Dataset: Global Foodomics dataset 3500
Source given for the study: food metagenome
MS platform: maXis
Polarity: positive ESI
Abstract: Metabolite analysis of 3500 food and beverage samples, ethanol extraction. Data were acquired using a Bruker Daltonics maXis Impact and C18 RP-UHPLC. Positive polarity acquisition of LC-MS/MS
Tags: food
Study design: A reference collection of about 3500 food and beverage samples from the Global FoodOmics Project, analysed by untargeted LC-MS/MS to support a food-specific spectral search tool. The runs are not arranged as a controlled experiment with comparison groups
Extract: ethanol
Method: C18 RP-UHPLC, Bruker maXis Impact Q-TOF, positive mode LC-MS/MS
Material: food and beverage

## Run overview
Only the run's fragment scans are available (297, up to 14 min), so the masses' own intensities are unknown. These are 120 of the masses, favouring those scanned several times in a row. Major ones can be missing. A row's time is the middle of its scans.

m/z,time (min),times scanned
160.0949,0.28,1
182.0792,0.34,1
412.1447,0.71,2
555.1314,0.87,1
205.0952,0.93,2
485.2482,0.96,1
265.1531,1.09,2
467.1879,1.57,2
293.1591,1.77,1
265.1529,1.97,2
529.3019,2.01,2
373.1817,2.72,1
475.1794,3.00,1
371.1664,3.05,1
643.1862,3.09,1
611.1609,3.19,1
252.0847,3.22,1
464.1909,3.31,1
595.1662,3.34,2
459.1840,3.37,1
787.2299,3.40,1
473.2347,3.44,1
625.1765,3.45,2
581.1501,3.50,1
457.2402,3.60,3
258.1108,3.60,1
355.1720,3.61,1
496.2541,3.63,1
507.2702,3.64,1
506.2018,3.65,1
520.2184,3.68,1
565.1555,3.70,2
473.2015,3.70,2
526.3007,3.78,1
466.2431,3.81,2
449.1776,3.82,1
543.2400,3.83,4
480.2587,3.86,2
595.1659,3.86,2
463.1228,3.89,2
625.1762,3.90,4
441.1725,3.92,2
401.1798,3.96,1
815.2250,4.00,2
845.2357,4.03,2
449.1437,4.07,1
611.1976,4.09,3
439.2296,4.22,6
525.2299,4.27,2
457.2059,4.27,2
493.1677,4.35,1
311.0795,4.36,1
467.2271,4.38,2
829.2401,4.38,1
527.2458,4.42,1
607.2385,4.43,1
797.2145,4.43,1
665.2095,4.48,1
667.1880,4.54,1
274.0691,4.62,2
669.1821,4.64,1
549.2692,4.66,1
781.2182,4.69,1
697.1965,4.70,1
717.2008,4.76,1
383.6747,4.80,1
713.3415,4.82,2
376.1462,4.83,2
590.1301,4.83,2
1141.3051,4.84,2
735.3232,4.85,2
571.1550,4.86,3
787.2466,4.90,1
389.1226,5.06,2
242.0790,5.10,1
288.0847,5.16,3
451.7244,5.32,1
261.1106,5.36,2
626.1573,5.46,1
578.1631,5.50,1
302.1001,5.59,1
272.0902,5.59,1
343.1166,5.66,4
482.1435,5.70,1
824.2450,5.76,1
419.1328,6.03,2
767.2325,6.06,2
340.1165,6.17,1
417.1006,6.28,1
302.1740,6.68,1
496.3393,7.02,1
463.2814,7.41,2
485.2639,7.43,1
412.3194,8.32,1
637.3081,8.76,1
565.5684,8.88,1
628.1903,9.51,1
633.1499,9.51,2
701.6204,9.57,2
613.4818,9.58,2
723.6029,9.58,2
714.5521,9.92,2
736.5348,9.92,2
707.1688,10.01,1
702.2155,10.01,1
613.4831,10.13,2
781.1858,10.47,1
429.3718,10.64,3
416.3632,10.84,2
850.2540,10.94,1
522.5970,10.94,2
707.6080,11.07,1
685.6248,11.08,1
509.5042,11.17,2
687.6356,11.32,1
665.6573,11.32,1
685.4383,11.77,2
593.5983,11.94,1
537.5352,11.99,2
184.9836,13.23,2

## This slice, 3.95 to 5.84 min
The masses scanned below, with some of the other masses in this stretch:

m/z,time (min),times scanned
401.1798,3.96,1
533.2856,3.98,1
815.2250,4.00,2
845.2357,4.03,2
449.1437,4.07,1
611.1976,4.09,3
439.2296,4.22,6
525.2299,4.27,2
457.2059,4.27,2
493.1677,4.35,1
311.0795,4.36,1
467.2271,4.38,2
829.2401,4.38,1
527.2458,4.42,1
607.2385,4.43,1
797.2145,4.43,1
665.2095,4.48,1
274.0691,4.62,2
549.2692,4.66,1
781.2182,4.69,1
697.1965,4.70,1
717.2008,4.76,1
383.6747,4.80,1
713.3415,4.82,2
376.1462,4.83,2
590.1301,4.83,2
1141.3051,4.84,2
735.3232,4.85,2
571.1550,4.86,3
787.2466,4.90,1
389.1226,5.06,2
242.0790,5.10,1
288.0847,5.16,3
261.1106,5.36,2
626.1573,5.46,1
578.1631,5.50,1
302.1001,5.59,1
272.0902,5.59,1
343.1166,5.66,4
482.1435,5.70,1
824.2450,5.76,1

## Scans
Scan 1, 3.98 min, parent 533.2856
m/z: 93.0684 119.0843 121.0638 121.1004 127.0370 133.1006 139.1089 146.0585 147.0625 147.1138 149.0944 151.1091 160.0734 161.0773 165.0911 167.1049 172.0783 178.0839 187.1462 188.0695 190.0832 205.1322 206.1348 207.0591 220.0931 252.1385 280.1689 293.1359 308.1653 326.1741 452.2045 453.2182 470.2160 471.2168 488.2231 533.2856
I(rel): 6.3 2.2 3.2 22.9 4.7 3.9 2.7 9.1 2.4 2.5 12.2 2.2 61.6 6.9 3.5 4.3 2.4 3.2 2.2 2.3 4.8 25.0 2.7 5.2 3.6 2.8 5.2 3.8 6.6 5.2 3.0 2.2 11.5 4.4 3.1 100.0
Low-mass fragments fit 121.1004 C9H13+. Ranked ion formulas (unconfirmed): C28H41N2O8+, score 0.10.

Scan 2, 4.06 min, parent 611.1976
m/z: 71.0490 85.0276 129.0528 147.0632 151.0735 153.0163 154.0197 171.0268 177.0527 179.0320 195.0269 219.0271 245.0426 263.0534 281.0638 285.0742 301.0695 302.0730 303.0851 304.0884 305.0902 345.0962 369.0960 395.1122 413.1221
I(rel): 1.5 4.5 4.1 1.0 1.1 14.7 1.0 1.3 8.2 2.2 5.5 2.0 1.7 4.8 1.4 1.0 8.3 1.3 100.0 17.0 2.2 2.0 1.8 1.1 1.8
Tentatively Hesperidin, COc1ccc(C2CC(=O)c3c(O)cc(OC4OC(COC5OC(C)C(O)C(O)C5O)C(O)C(O)C4O)cc3O2)cc1O or a related isomer (C28H34O15, [M+H]+). (p = 0.52).
Annotated peaks: 85.0276: C4H5O2+; 129.0528: C6H9O3+; 153.0163: C7H5O4+; 177.0527: C10H9O3+; 195.0269: C9H7O5+; 263.0534: C13H11O6+; 301.0695: C16H13O6+; 303.0851: C16H15O6+

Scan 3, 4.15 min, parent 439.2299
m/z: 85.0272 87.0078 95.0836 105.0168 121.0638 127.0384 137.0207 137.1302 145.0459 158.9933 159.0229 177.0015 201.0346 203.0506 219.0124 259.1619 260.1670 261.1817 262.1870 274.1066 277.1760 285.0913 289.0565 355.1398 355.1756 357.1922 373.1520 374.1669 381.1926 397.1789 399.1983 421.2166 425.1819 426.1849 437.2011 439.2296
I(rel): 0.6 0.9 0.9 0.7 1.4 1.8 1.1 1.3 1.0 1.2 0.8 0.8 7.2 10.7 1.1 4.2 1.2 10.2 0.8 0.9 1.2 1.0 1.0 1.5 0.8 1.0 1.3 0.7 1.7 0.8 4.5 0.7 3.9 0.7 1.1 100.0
Ion formula probably C21H36NaO8+. (p = 0.86).
Annotated peaks: 85.0272: C4H5O2+; 87.0078: C3H3O3+; 105.0168: C3H5O4+; 121.0638: C8H9O+; 127.0384: C6H7O3+; 145.0459: C4H10NaO4+; 177.0015: C5H5O7+; 201.0346: C6H10NaO6+; 203.0506: C6H12NaO6+; 219.0124: C7H7O8+; 259.1619: C15H24NaO2+; 397.1789: C18H30NaO8+ (loss of C3H6); 421.2166: C21H34NaO7+ (loss of H2O); 439.2296: C21H36NaO8+ (precursor)

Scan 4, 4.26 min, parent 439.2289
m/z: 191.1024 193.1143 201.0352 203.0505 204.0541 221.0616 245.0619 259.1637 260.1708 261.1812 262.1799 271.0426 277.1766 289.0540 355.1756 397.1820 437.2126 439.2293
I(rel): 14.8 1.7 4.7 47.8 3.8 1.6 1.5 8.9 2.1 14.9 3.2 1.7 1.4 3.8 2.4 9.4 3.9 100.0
Ion C21H36NaO8+, likely [M+Na]+ of C21H36O8; structure open. (p = 0.96). Class: Prenol lipids.
Annotated peaks: 191.1024: C10H16NaO2+; 203.0505: C6H12NaO6+; 259.1637: C15H24NaO2+; 397.1820: C18H30NaO8+ (loss of C3H6); 439.2293: C21H36NaO8+ (precursor)

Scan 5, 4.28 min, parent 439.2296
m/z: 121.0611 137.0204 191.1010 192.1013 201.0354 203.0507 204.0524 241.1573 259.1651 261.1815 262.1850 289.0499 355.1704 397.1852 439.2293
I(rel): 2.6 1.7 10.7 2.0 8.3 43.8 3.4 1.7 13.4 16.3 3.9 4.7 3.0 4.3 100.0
Ion C21H36NaO8+, likely [M+Na]+ of C21H36O8; structure open. (p = 0.97). Class: Prenol lipids.
Annotated peaks: 121.0611: C6H10NaO+; 191.1010: C10H16NaO2+; 259.1651: C15H24NaO2+; 439.2293: C21H36NaO8+ (precursor)

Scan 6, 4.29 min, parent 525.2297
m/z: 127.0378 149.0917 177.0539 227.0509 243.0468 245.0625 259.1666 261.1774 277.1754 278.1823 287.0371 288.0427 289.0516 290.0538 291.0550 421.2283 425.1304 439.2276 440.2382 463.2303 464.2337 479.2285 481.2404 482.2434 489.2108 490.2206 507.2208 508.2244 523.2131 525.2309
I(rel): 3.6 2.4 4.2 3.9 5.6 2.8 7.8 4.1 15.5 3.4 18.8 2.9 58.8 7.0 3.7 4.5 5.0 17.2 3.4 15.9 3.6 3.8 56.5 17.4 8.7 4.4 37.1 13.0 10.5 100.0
Ion C24H38NaO11+, likely [M+Na]+ of C24H38O11; structure open. (p = 0.94).
Annotated peaks: 127.0378: C6H7O3+; 149.0917: C8H14NaO+; 177.0539: C10H9O3+; 261.1774: C15H26NaO2+; 481.2404: C23H38NaO9+ (loss of CO2); 525.2309: C24H38NaO11+ (precursor)

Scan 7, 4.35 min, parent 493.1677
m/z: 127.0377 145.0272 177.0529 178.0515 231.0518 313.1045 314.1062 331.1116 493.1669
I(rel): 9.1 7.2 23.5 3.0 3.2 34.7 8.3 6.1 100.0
Ion C22H30NaO11+, likely [M+Na]+ of C22H30O11; structure open. A better scan would help confirm this. (p = 0.86).
Annotated peaks: 127.0377: C6H7O3+; 145.0272: C9H5O2+; 177.0529: C10H9O3+; 313.1045: C16H18NaO5+; 331.1116: C16H20NaO6+; 493.1669: C22H30NaO11+ (precursor)

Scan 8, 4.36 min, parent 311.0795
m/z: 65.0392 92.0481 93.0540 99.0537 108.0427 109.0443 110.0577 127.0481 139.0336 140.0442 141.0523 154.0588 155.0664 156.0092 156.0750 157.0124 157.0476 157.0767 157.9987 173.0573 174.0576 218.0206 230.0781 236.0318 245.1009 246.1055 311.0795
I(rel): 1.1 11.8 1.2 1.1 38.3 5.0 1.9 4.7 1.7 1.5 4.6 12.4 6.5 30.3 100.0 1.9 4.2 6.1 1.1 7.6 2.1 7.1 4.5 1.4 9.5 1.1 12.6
Likely Sulfadimethoxine, COc1cc(NS(=O)(=O)c2ccc(N)cc2)nc(OC)n1 (C12H14N4O4S, [M+H]+). (p = 0.79). Class: Benzene and substituted derivatives.
Annotated peaks: 92.0481: C6H6N+ (piece *c1ccc(N)cc1); 108.0427: C6H6NO+; 127.0481: C5H7N2O2+; 141.0523: C7H9O3+; 154.0588: C6H8N3O2+ (piece *Nc1cc(OC)nc(OC)n1); 156.0092: C6H6NO2S+ (piece *S(=O)(=O)c1ccc(N)cc1); 156.0750: C6H10N3O2+ (piece *Nc1cc(OC)nc(OC)n1); 218.0206: C6H8N3O4S+ (piece *S(=O)(=O)Nc1cc(OC)nc(OC)n1); 245.1009: C12H13N4O2+ (loss of H2O2S); 311.0795: C12H15N4O4S+ (precursor)
Structure candidates for C12H14N4O4S [M+H]+, most likely first: Sulfadimethoxine, COc1cc(NS(=O)(=O)c2ccc(N)cc2)nc(OC)n1: 79%; sulphamoprine, COc1cc(OC)nc(NS(=O)(=O)c2ccc(N)cc2)n1: 9%; Sulfadoxine, COc1ncnc(NS(=O)(=O)c2ccc(N)cc2)c1OC: 5%; other: 7%

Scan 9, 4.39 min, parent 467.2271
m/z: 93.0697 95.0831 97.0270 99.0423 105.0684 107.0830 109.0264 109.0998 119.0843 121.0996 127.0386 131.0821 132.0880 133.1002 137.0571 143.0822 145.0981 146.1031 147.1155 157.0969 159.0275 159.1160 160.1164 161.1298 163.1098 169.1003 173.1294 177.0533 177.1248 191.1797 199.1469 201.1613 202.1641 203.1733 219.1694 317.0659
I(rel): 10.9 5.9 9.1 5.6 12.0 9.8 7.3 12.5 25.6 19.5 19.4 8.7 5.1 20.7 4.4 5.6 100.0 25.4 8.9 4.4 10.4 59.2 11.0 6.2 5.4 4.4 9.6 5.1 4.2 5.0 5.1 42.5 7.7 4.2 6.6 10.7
The ion is C24H35O9+. (p = 0.93). Class: Prenol lipids.
Annotated peaks: 93.0697: C7H9+; 95.0831: C7H11+; 97.0270: C5H5O2+; 99.0423: C5H7O2+; 105.0684: C8H9+; 107.0830: C8H11+; 109.0264: C6H5O2+; 109.0998: C8H13+; 119.0843: C9H11+; 121.0996: C9H13+; 127.0386: C6H7O3+; 133.1002: C10H13+; 137.0571: C8H9O2+; 145.0981: C11H13+; 147.1155: C11H15+; 159.0275: C6H7O5+; 159.1160: C12H15+; 161.1298: C12H17+; 163.1098: C11H15O+; 169.1003: C13H13+; 173.1294: C13H17+; 177.0533: C10H9O3+; 177.1248: C12H17O+; 199.1469: C15H19+; 201.1613: C15H21+

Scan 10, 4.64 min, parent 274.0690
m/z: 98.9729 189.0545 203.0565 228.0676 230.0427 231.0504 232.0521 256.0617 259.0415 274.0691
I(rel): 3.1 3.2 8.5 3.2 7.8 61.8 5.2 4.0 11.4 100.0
Ion C14H12NO5+, likely [M+H]+ of C14H11NO5; structure open. (p = 0.98).
Annotated peaks: 230.0427: C12H8NO4+ (loss of C2H4O); 274.0691: C14H12NO5+ (precursor)

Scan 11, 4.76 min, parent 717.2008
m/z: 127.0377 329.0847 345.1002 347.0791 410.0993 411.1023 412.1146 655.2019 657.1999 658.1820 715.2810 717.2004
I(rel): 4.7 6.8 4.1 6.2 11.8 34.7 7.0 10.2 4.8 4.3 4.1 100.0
Ranked ion formulas (unconfirmed): C34H37O17+, score 0.32.

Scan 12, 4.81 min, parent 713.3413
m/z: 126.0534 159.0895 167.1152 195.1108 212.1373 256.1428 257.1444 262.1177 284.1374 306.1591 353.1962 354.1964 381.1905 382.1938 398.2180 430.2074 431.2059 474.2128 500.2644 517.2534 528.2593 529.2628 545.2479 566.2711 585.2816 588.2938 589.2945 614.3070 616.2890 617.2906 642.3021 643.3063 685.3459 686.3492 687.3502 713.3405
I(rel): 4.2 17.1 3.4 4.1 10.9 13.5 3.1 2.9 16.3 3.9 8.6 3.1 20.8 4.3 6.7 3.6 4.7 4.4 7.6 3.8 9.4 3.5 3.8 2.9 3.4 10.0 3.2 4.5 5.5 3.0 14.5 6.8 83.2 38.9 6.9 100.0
Ion C37H45N8O7+, likely [M+H]+ of C37H44N8O7; structure open.

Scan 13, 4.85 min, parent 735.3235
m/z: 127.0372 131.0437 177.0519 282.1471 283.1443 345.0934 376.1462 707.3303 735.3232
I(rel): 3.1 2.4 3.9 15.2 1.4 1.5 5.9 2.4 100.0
Appears at about the same time as scan 12, and the two masses fit one molecule, C37H44N8O7, as [M+H]+ there and [M+Na]+ here. So this ion is probably C37H44N8NaO7+.
Annotated peaks: 127.0372: C6H7O3+; 735.3232: C37H44N8NaO7+ (precursor)

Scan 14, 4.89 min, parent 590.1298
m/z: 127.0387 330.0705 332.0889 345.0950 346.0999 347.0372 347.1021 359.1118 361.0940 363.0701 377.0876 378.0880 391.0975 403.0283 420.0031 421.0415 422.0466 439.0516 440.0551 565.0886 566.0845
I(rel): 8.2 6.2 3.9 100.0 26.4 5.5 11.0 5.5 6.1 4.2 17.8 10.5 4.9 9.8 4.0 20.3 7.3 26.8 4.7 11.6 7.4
Ranked ion formulas (unconfirmed): C30H24NO12+, score 0.08.

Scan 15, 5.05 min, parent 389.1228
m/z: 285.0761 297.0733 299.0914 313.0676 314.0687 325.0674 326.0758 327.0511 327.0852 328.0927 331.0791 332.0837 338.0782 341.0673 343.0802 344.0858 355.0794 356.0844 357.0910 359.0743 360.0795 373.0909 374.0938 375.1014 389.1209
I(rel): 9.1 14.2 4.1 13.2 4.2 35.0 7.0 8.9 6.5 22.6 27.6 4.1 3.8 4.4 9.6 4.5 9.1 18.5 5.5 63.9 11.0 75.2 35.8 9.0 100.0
[M+H]+ of C20H20O8. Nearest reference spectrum Artemetin, COc1ccc(-c2oc3cc(OC)c(OC)c(O)c3c(=O)c2OC)cc1OC; the fit is partial, so an isomer is as likely.
Annotated peaks: 297.0733: C17H13O5+ (loss of C3H8O3); 299.0914: C17H15O5+ (loss of C3H6O3); 313.0676: C17H13O6+ (loss of C3H8O2); 325.0674: C18H13O6+; 327.0852: C18H15O6+ (loss of C2H6O2); 331.0791: C17H15O7+ (loss of C3H6O); 343.0802: C18H15O7+ (loss of C2H6O); 355.0794: C19H15O7+; 359.0743: C18H15O8+ (loss of C2H6); 373.0909: C19H17O8+ (loss of CH4); 389.1209: C20H21O8+ (precursor)

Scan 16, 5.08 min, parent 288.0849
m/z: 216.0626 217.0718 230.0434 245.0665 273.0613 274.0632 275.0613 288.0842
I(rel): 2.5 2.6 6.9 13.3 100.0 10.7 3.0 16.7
Ion C15H14NO5+, likely [M+H]+ of C15H13NO5; structure open. (p = 1.00).
Annotated peaks: 230.0434: C12H8NO4+ (loss of C3H6O); 288.0842: C15H14NO5+ (precursor)

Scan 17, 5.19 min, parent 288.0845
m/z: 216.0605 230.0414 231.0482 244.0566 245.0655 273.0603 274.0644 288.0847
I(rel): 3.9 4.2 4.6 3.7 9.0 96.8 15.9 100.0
Ion C15H14NO5+, likely [M+H]+ of C15H13NO5; structure open. (p = 1.00).
Annotated peaks: 230.0414: C12H8NO4+ (loss of C3H6O); 288.0847: C15H14NO5+ (precursor)

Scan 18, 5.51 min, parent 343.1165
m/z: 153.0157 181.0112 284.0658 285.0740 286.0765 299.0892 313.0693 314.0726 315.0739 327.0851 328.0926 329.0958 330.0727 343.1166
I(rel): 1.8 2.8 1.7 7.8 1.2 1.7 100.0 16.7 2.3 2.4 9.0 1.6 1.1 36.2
[M+H]+, C19H18O6, COc1ccc(-c2cc(=O)c3c(OC)cc(OC)c(OC)c3o2)cc1, 6-Demethoxytangeretin [level 2].
Annotated peaks: 153.0157: C7H5O4+; 181.0112: C8H5O5+; 285.0740: C16H13O5+ (loss of C3H6O); 299.0892: C17H15O5+ (loss of C2H4O); 313.0693: C17H13O6+ (loss of C2H6); 327.0851: C18H15O6+ (loss of CH4); 343.1166: C19H19O6+ (precursor)

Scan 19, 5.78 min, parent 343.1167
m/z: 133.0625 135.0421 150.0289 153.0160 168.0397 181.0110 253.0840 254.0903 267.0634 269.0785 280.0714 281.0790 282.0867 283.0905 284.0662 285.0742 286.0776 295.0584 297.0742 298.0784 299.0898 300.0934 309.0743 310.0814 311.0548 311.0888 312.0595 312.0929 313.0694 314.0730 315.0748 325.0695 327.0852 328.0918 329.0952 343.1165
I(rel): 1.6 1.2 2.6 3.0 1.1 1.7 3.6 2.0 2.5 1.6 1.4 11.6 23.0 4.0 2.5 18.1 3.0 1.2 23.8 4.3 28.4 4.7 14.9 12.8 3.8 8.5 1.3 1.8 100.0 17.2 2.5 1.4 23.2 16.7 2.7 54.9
C19H18O6, seen as [M+H]+. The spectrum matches Scutellarein tetramethyl ether, COc1ccc(-c2cc(=O)c3c(OC)c(OC)c(OC)cc3o2)cc1 (MSI level 2). (Phenylpropanoids and polyketides / Flavonoids).
Annotated peaks: 133.0625: C9H9O+; 135.0421: C8H7O2+; 153.0160: C7H5O4+; 181.0110: C8H5O5+; 253.0840: C16H13O3+ (loss of C3H6O3); 267.0634: C16H11O4+ (loss of C3H8O2); 269.0785: C16H13O4+ (loss of C3H6O2); 281.0790: C17H13O4+ (loss of C2H6O2); 285.0742: C16H13O5+ (loss of C3H6O); 295.0584: C17H11O5+; 297.0742: C17H13O5+ (loss of C2H6O); 299.0898: C17H15O5+ (loss of C2H4O); 309.0743: C18H13O5+; 311.0888: C18H15O5+ (loss of CH4O); 313.0694: C17H13O6+ (loss of C2H6); 327.0852: C18H15O6+ (loss of CH4); 343.1165: C19H19O6+ (precursor)

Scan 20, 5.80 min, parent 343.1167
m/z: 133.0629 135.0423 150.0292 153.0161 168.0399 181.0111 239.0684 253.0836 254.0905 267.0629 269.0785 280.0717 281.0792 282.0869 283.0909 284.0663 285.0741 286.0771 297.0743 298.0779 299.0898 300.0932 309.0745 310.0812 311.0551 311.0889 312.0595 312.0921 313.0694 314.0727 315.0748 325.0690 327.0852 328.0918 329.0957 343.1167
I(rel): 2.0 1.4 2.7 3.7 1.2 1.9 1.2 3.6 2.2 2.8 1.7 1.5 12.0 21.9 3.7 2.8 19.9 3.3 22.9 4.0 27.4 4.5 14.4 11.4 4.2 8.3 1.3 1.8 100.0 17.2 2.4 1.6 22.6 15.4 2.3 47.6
Putatively Scutellarein tetramethyl ether (C19H18O6, [M+H]+): COc1ccc(-c2cc(=O)c3c(OC)c(OC)c(OC)cc3o2)cc1.
Annotated peaks: 133.0629: C9H9O+; 135.0423: C8H7O2+; 153.0161: C7H5O4+; 181.0111: C8H5O5+; 239.0684: C15H11O3+; 253.0836: C16H13O3+ (loss of C3H6O3); 267.0629: C16H11O4+ (loss of C3H8O2); 269.0785: C16H13O4+ (loss of C3H6O2); 281.0792: C17H13O4+ (loss of C2H6O2); 285.0741: C16H13O5+ (loss of C3H6O); 297.0743: C17H13O5+ (loss of C2H6O); 299.0898: C17H15O5+ (loss of C2H4O); 309.0745: C18H13O5+; 311.0889: C18H15O5+ (loss of CH4O); 313.0694: C17H13O6+ (loss of C2H6); 327.0852: C18H15O6+ (loss of CH4); 343.1167: C19H19O6+ (precursor)

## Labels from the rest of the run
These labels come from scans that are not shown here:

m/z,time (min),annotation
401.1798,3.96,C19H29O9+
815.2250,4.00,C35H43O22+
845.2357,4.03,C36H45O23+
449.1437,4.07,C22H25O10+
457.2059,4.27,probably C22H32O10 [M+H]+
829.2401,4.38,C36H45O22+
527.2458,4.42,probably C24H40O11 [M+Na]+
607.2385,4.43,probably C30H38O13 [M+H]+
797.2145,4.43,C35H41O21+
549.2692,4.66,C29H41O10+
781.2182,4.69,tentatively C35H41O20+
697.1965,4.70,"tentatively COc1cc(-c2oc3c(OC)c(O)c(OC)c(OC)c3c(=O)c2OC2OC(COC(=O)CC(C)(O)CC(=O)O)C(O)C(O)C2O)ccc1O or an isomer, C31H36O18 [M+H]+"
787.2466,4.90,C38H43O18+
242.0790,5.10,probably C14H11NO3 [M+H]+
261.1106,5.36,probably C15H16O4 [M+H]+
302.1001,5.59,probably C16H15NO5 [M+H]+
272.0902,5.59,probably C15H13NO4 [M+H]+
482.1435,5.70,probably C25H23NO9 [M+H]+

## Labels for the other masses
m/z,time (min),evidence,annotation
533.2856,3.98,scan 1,not assigned
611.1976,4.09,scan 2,"tentatively Hesperidin or an isomer, C28H34O15 [M+H]+"
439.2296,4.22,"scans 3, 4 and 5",probably C21H36O8 [M+Na]+
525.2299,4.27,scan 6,probably C24H38O11 [M+Na]+
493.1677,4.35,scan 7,probably C22H30O11 [M+Na]+
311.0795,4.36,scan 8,"likely Sulfadimethoxine, C12H14N4O4S [M+H]+, often an added standard"
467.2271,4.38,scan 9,C24H35O9+
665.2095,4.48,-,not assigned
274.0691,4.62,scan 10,probably C14H11NO5 [M+H]+
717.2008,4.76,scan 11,not assigned
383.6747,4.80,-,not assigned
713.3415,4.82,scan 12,probably C37H44N8O7 [M+H]+
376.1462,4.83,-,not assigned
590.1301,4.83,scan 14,not assigned
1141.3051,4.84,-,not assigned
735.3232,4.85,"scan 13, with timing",probably [M+Na]+ of the molecule that gives 713.3415 (C37H44N8O7)
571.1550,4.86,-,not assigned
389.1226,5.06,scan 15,"tentatively Artemetin or an isomer, C20H20O8 [M+H]+"
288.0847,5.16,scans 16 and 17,probably C15H13NO5 [M+H]+
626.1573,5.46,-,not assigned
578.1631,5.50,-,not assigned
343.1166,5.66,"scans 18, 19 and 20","putatively 6-Demethoxytangeretin, C19H18O6 [M+H]+"
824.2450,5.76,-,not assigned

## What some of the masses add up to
- At 4.82 min, 2 masses probably come from one molecule, C37H44N8O7: 713.3415 [M+H]+ and 735.3232 [M+Na]+.